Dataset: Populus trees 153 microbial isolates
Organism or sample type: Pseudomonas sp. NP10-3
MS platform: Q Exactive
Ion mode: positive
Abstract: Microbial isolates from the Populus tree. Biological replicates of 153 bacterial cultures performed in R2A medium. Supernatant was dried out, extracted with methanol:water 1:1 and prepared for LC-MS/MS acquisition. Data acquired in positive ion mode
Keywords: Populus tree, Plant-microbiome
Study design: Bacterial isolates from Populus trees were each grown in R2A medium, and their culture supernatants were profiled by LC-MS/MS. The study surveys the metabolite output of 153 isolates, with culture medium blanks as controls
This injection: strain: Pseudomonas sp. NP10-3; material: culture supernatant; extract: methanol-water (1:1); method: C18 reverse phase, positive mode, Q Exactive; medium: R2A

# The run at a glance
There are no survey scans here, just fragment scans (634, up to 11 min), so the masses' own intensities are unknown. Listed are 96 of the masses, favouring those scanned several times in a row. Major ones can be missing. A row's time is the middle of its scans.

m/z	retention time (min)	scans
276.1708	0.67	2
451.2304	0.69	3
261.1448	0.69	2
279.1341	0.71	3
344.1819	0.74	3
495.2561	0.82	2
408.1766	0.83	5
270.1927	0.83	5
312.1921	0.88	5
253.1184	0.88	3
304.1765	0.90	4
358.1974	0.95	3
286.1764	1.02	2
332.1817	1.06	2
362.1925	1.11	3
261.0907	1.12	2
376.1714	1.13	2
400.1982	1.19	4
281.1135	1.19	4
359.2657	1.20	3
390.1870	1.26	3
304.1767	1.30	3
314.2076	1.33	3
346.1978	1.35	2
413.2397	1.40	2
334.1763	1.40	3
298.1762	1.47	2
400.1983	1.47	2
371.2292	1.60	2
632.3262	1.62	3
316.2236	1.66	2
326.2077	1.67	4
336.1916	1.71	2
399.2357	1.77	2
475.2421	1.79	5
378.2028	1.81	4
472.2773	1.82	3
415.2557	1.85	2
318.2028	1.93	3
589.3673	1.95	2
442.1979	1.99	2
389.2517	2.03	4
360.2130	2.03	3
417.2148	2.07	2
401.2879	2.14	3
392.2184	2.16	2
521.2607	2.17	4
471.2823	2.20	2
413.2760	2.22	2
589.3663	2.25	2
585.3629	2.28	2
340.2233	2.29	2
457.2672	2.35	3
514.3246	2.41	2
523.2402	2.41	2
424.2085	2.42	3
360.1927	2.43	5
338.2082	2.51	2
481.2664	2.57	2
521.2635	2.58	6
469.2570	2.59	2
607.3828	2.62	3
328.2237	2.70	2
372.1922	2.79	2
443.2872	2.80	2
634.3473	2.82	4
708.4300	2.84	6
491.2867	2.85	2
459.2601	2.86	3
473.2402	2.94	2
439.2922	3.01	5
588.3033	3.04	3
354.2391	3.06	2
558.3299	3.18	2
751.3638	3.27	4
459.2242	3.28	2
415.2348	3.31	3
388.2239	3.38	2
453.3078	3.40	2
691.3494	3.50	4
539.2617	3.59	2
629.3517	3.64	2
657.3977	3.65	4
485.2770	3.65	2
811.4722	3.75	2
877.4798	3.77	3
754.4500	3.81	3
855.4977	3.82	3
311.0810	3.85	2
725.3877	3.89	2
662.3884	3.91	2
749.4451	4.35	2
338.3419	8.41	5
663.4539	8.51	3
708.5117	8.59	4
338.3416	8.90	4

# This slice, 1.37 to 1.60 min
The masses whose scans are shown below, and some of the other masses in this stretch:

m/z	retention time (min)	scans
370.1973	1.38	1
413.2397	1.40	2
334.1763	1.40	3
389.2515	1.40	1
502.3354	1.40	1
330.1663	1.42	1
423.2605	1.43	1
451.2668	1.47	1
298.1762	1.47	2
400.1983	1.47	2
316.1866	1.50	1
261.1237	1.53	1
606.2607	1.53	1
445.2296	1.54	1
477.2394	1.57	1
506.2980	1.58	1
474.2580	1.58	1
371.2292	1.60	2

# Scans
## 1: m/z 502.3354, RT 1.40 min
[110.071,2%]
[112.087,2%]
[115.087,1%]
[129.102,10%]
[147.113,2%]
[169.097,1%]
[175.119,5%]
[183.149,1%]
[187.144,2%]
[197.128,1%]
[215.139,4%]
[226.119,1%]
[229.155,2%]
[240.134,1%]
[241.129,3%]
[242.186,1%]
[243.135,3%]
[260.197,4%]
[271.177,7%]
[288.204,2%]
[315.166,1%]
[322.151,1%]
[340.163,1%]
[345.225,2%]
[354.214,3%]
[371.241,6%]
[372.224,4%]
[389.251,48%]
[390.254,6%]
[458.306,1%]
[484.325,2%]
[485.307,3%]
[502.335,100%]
C22H44N7O6+; most likely C22H43N7O6 as [M+H]+. No structure assigned. Confidence 0.99.
Peak formulas, by exact mass: 112.087 C5H10N3+; 175.119 C6H15N4O2+; 187.144 C9H19N2O2+; 215.139 C10H19N2O3+; 241.129 C10H17N4O3+; 260.197 C12H26N3O3+; 271.177 C12H23N4O3+; 354.214 C16H28N5O4+; 371.241 C16H31N6O4+; 372.224 C16H30N5O5+; 389.251 C16H33N6O5+; 485.307 C22H41N6O6+ (loss of NH3); 502.335 precursor

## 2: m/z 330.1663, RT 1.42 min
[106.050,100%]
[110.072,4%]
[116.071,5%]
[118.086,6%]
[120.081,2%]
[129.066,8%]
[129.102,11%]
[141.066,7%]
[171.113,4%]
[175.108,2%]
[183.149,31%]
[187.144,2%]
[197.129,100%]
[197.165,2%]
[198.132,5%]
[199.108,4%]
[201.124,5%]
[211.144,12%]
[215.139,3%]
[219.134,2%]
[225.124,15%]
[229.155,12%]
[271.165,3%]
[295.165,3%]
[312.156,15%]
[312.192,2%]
C14H24N3O6+; most likely C14H23N3O6 as [M+H]+. No structure assigned. Confidence 0.88.
Peak formulas, by exact mass: 106.050 C3H8NO3+; 116.071 C5H10NO2+; 118.086 C5H12NO2+; 129.066 C5H9N2O2+; 141.066 C6H9N2O2+; 171.113 C8H15N2O2+; 183.149 C10H19N2O+; 197.129 C10H17N2O2+; 199.108 C9H15N2O3+; 201.124 C9H17N2O3+; 211.144 C11H19N2O2+; 225.124 C11H17N2O3+; 229.155 C11H21N2O3+; 312.156 C14H22N3O5+ (loss of H2O)

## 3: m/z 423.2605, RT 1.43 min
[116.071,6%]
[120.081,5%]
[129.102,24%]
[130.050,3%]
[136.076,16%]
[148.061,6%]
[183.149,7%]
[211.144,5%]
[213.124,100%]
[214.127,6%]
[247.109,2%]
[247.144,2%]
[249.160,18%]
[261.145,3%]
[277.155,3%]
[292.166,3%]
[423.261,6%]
C21H35N4O5+; most likely C21H34N4O5 as [M+H]+. No structure assigned. Confidence 0.99.
Chance of each structure for C21H34N4O5 [M+H]+: CCC(C)C(NC(=O)C1CCCN1)C(=O)N1CCCC1C(=O)N1CCCC1C(=O)O (in silico) 7%; CC(C)CC(NC(=O)C1CCCN1)C(=O)N1CCCC1C(=O)N1CCCC1C(=O)O (in silico) 5%; something else 88%
Peak formulas, by exact mass: 116.071 C5H10NO2+; 136.076 C8H10NO+; 148.061 C5H10NO4+; 183.149 C10H19N2O+; 211.144 C11H19N2O2+; 213.124 C10H17N2O3+; 249.160 C14H21N2O2+; 423.261 precursor

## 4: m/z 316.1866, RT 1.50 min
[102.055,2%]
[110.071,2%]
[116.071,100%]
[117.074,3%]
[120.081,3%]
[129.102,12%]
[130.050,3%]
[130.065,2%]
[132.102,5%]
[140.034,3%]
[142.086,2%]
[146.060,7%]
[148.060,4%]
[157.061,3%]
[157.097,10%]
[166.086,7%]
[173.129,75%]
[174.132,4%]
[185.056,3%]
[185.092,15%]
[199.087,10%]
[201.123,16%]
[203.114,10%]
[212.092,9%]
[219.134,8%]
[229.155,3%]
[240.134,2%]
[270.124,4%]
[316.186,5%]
The ion is C14H26N3O5+. Confidence 1.00.
Peak formulas, by exact mass: 116.071 C5H10NO2+; 132.102 C6H14NO2+; 146.060 C9H8NO+; 157.097 C7H13N2O2+; 166.086 C9H12NO2+; 173.129 C8H17N2O2+; 185.092 C8H13N2O3+; 199.087 C12H11N2O+; 201.123 C9H17N2O3+; 212.092 C10H14NO4+; 219.134 C9H19N2O4+ (loss of C5H7NO); 316.186 precursor

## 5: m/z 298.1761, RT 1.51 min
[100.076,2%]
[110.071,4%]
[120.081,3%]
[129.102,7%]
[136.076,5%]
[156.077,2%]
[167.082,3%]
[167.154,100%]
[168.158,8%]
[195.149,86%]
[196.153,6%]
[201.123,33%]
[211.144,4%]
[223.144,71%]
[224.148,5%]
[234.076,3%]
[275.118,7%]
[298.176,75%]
Ion formula probably C14H24N3O4+. Confidence 0.52.
Peak formulas, by exact mass: 110.071 C5H8N3+; 136.076 C8H10NO+; 167.154 C10H19N2+; 195.149 C11H19N2O+; 201.123 C9H17N2O3+ (loss of C5H7NO); 223.144 C12H19N2O2+ (loss of C2H5NO2); 298.176 precursor

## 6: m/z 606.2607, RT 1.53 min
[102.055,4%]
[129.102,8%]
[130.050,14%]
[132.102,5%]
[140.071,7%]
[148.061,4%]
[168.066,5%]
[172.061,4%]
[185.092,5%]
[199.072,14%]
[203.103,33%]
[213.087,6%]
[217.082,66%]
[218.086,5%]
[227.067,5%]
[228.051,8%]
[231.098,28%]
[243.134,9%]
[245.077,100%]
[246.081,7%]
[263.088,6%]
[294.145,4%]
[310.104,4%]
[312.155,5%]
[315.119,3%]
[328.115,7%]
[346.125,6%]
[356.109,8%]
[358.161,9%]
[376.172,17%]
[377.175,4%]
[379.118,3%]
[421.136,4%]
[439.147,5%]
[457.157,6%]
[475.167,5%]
C24H40N5O13+; most likely C24H39N5O13 as [M+H]+. No structure assigned. Confidence 0.96.
Peak formulas, by exact mass: 130.050 C5H8NO3+; 132.102 C6H14NO2+; 140.071 C7H10NO2+; 148.061 C5H10NO4+; 168.066 C8H10NO3+; 185.092 C8H13N2O3+; 199.072 C8H11N2O4+; 203.103 C8H15N2O4+; 213.087 C9H13N2O4+; 217.082 C8H13N2O5+; 227.067 C9H11N2O5+; 228.051 C9H10NO6+; 231.098 C9H15N2O5+; 243.134 C11H19N2O4+; 245.077 C9H13N2O6+; 263.088 C9H15N2O7+; 312.155 C14H22N3O5+; 328.115 C13H18N3O7+; 346.125 C13H20N3O8+; 356.109 C14H18N3O8+; 358.161 C15H24N3O7+; 376.172 C15H26N3O8+; 439.147 C17H27O13+; 457.157 C18H25N4O10+; 475.167 C18H27N4O11+

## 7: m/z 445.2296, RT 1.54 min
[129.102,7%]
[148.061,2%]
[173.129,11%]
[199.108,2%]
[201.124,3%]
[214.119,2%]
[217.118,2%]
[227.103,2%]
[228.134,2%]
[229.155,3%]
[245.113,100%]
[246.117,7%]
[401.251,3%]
C19H33N4O8+; most likely C19H32N4O8 as [M+H]+. No structure assigned. Confidence 0.97.
Peak formulas, by exact mass: 173.129 C8H17N2O2+; 245.113 C10H17N2O5+

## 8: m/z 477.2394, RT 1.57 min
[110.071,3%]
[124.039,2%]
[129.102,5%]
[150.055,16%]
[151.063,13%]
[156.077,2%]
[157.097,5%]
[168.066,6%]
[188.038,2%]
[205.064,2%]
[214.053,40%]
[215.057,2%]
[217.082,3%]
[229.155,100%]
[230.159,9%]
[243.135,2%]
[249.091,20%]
The ion is C20H37N4O7S+. Confidence 0.95.
Peak formulas, by exact mass: 150.055 C8H8NO2+; 151.063 C8H9NO2+•; 157.097 C7H13N2O2+; 168.066 C8H10NO3+; 214.053 C9H12NO3S+; 229.155 C11H21N2O3+

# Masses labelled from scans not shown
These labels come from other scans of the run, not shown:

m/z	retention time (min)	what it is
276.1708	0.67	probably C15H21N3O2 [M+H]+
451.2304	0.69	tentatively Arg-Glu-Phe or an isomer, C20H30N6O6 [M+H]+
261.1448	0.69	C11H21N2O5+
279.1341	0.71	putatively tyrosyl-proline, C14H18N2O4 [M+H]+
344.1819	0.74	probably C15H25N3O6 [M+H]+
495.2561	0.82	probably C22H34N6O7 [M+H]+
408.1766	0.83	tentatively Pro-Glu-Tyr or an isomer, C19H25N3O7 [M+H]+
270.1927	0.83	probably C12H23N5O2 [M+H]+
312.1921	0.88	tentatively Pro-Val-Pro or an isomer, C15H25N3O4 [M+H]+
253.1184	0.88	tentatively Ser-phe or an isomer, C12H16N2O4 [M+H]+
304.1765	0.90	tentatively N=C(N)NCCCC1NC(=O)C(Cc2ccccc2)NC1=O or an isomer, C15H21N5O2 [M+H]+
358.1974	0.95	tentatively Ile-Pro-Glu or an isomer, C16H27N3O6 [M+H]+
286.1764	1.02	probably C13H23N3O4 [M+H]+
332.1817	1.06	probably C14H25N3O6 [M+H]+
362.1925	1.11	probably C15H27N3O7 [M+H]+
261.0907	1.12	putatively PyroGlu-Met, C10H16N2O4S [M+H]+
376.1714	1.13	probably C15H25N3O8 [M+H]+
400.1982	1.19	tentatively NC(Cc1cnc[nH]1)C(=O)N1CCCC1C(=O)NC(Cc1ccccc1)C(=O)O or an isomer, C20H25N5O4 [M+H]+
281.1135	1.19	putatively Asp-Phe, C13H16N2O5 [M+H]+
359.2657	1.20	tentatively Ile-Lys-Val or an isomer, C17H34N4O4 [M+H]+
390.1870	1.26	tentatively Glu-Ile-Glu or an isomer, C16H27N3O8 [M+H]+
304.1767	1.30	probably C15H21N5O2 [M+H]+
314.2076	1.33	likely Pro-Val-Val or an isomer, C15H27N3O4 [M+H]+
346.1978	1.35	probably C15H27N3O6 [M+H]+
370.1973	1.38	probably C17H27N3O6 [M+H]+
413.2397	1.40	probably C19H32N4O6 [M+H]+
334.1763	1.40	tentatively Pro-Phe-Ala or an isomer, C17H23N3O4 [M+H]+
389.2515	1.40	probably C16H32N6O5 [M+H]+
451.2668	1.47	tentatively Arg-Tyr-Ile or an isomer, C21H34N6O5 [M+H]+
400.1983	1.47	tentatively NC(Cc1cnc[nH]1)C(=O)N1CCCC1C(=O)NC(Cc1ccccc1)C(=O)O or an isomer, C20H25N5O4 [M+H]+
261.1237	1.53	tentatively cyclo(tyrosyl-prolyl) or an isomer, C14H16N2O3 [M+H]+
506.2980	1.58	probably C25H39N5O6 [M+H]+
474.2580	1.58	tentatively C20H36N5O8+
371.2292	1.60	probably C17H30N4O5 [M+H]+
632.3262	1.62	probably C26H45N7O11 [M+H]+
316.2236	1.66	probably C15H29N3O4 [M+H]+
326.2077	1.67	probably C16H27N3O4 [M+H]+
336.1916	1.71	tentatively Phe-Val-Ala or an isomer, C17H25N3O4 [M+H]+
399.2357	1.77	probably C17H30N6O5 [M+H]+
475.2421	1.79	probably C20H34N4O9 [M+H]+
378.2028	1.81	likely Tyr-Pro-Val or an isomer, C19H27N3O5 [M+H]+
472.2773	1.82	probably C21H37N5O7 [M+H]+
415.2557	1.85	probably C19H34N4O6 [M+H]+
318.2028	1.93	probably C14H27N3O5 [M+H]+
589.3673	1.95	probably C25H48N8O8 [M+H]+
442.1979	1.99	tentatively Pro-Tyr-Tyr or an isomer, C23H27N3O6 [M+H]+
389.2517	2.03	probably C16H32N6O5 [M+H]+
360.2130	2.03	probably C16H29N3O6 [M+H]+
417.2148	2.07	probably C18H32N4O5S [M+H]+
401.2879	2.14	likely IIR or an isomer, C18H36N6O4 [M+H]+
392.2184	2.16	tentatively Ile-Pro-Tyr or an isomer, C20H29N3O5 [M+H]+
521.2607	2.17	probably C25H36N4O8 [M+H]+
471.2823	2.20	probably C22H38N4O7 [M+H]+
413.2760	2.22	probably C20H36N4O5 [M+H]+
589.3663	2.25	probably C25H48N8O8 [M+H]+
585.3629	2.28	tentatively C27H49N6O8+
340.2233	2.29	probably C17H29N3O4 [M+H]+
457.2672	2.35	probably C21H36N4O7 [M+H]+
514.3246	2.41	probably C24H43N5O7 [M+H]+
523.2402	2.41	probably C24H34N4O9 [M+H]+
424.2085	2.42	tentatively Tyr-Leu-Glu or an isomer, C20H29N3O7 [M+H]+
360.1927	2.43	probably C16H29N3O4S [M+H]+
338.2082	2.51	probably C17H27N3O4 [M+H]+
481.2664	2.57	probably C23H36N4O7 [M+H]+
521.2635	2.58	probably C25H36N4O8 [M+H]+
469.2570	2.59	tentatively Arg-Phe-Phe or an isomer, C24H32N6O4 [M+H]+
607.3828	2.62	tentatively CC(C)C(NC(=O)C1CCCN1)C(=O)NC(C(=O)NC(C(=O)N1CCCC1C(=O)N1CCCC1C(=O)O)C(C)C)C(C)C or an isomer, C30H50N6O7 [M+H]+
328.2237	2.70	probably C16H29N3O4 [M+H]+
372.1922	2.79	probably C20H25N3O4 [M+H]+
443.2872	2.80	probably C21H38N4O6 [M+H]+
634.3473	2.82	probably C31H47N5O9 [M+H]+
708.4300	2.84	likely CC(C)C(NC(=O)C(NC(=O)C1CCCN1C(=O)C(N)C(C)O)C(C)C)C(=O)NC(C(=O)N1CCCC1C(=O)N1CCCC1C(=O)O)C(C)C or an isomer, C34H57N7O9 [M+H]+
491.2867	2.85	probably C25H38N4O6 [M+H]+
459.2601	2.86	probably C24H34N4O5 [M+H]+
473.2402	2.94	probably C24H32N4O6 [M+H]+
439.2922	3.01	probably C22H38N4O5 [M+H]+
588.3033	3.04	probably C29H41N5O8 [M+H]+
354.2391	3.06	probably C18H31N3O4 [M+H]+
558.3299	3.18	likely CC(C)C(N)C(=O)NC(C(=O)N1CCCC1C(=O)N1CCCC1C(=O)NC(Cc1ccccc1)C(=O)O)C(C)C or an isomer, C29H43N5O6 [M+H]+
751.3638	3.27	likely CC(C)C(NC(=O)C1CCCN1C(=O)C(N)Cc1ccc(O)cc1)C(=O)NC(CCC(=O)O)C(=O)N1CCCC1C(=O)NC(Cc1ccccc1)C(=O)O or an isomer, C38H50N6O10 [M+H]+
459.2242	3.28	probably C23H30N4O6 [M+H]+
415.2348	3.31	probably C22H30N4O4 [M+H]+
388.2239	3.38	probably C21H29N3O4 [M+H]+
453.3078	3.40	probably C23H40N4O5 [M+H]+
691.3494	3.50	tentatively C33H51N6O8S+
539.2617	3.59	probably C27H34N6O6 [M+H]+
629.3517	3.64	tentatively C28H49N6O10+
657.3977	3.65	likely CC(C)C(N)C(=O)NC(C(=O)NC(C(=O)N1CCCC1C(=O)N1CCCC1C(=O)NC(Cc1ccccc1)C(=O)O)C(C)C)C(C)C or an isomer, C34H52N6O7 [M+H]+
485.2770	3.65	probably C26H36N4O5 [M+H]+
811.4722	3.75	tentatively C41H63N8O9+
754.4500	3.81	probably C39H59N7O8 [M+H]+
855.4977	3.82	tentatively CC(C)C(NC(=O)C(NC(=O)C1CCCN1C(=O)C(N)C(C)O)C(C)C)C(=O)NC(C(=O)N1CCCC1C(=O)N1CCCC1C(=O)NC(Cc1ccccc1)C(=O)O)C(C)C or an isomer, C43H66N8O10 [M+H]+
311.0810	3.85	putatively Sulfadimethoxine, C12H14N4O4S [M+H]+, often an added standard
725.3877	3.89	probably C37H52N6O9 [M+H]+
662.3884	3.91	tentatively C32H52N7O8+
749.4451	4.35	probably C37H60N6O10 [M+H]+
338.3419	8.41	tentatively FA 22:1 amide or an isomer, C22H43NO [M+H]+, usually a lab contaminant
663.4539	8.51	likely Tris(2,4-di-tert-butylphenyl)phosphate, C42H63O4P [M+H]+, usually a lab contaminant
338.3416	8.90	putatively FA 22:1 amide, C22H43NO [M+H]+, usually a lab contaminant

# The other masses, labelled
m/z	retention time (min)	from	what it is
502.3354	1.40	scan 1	probably C22H43N7O6 [M+H]+
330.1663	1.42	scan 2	probably C14H23N3O6 [M+H]+
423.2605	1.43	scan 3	probably C21H34N4O5 [M+H]+
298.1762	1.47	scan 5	tentatively C14H24N3O4+
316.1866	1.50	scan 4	C14H26N3O5+
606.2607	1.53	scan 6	probably C24H39N5O13 [M+H]+
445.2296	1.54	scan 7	probably C19H32N4O8 [M+H]+
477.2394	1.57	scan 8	C20H37N4O7S+
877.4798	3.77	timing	probably [M+Na]+ of the molecule that gives 855.4977 (C43H66N8O10)
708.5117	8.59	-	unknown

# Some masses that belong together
- At 3.82 min, 2 masses probably come from one molecule, tentatively CC(C)C(NC(=O)C(NC(=O)C1CCCN1C(=O)C(N)C(C)O)C(C)C)C(=O)NC(C(=O)N1CCCC1C(=O)N1CCCC1C(=O)NC(Cc1ccccc1)C(=O)O)C(C)C or an isomer (C43H66N8O10): 855.4977 [M+H]+ and 877.4798 [M+Na]+.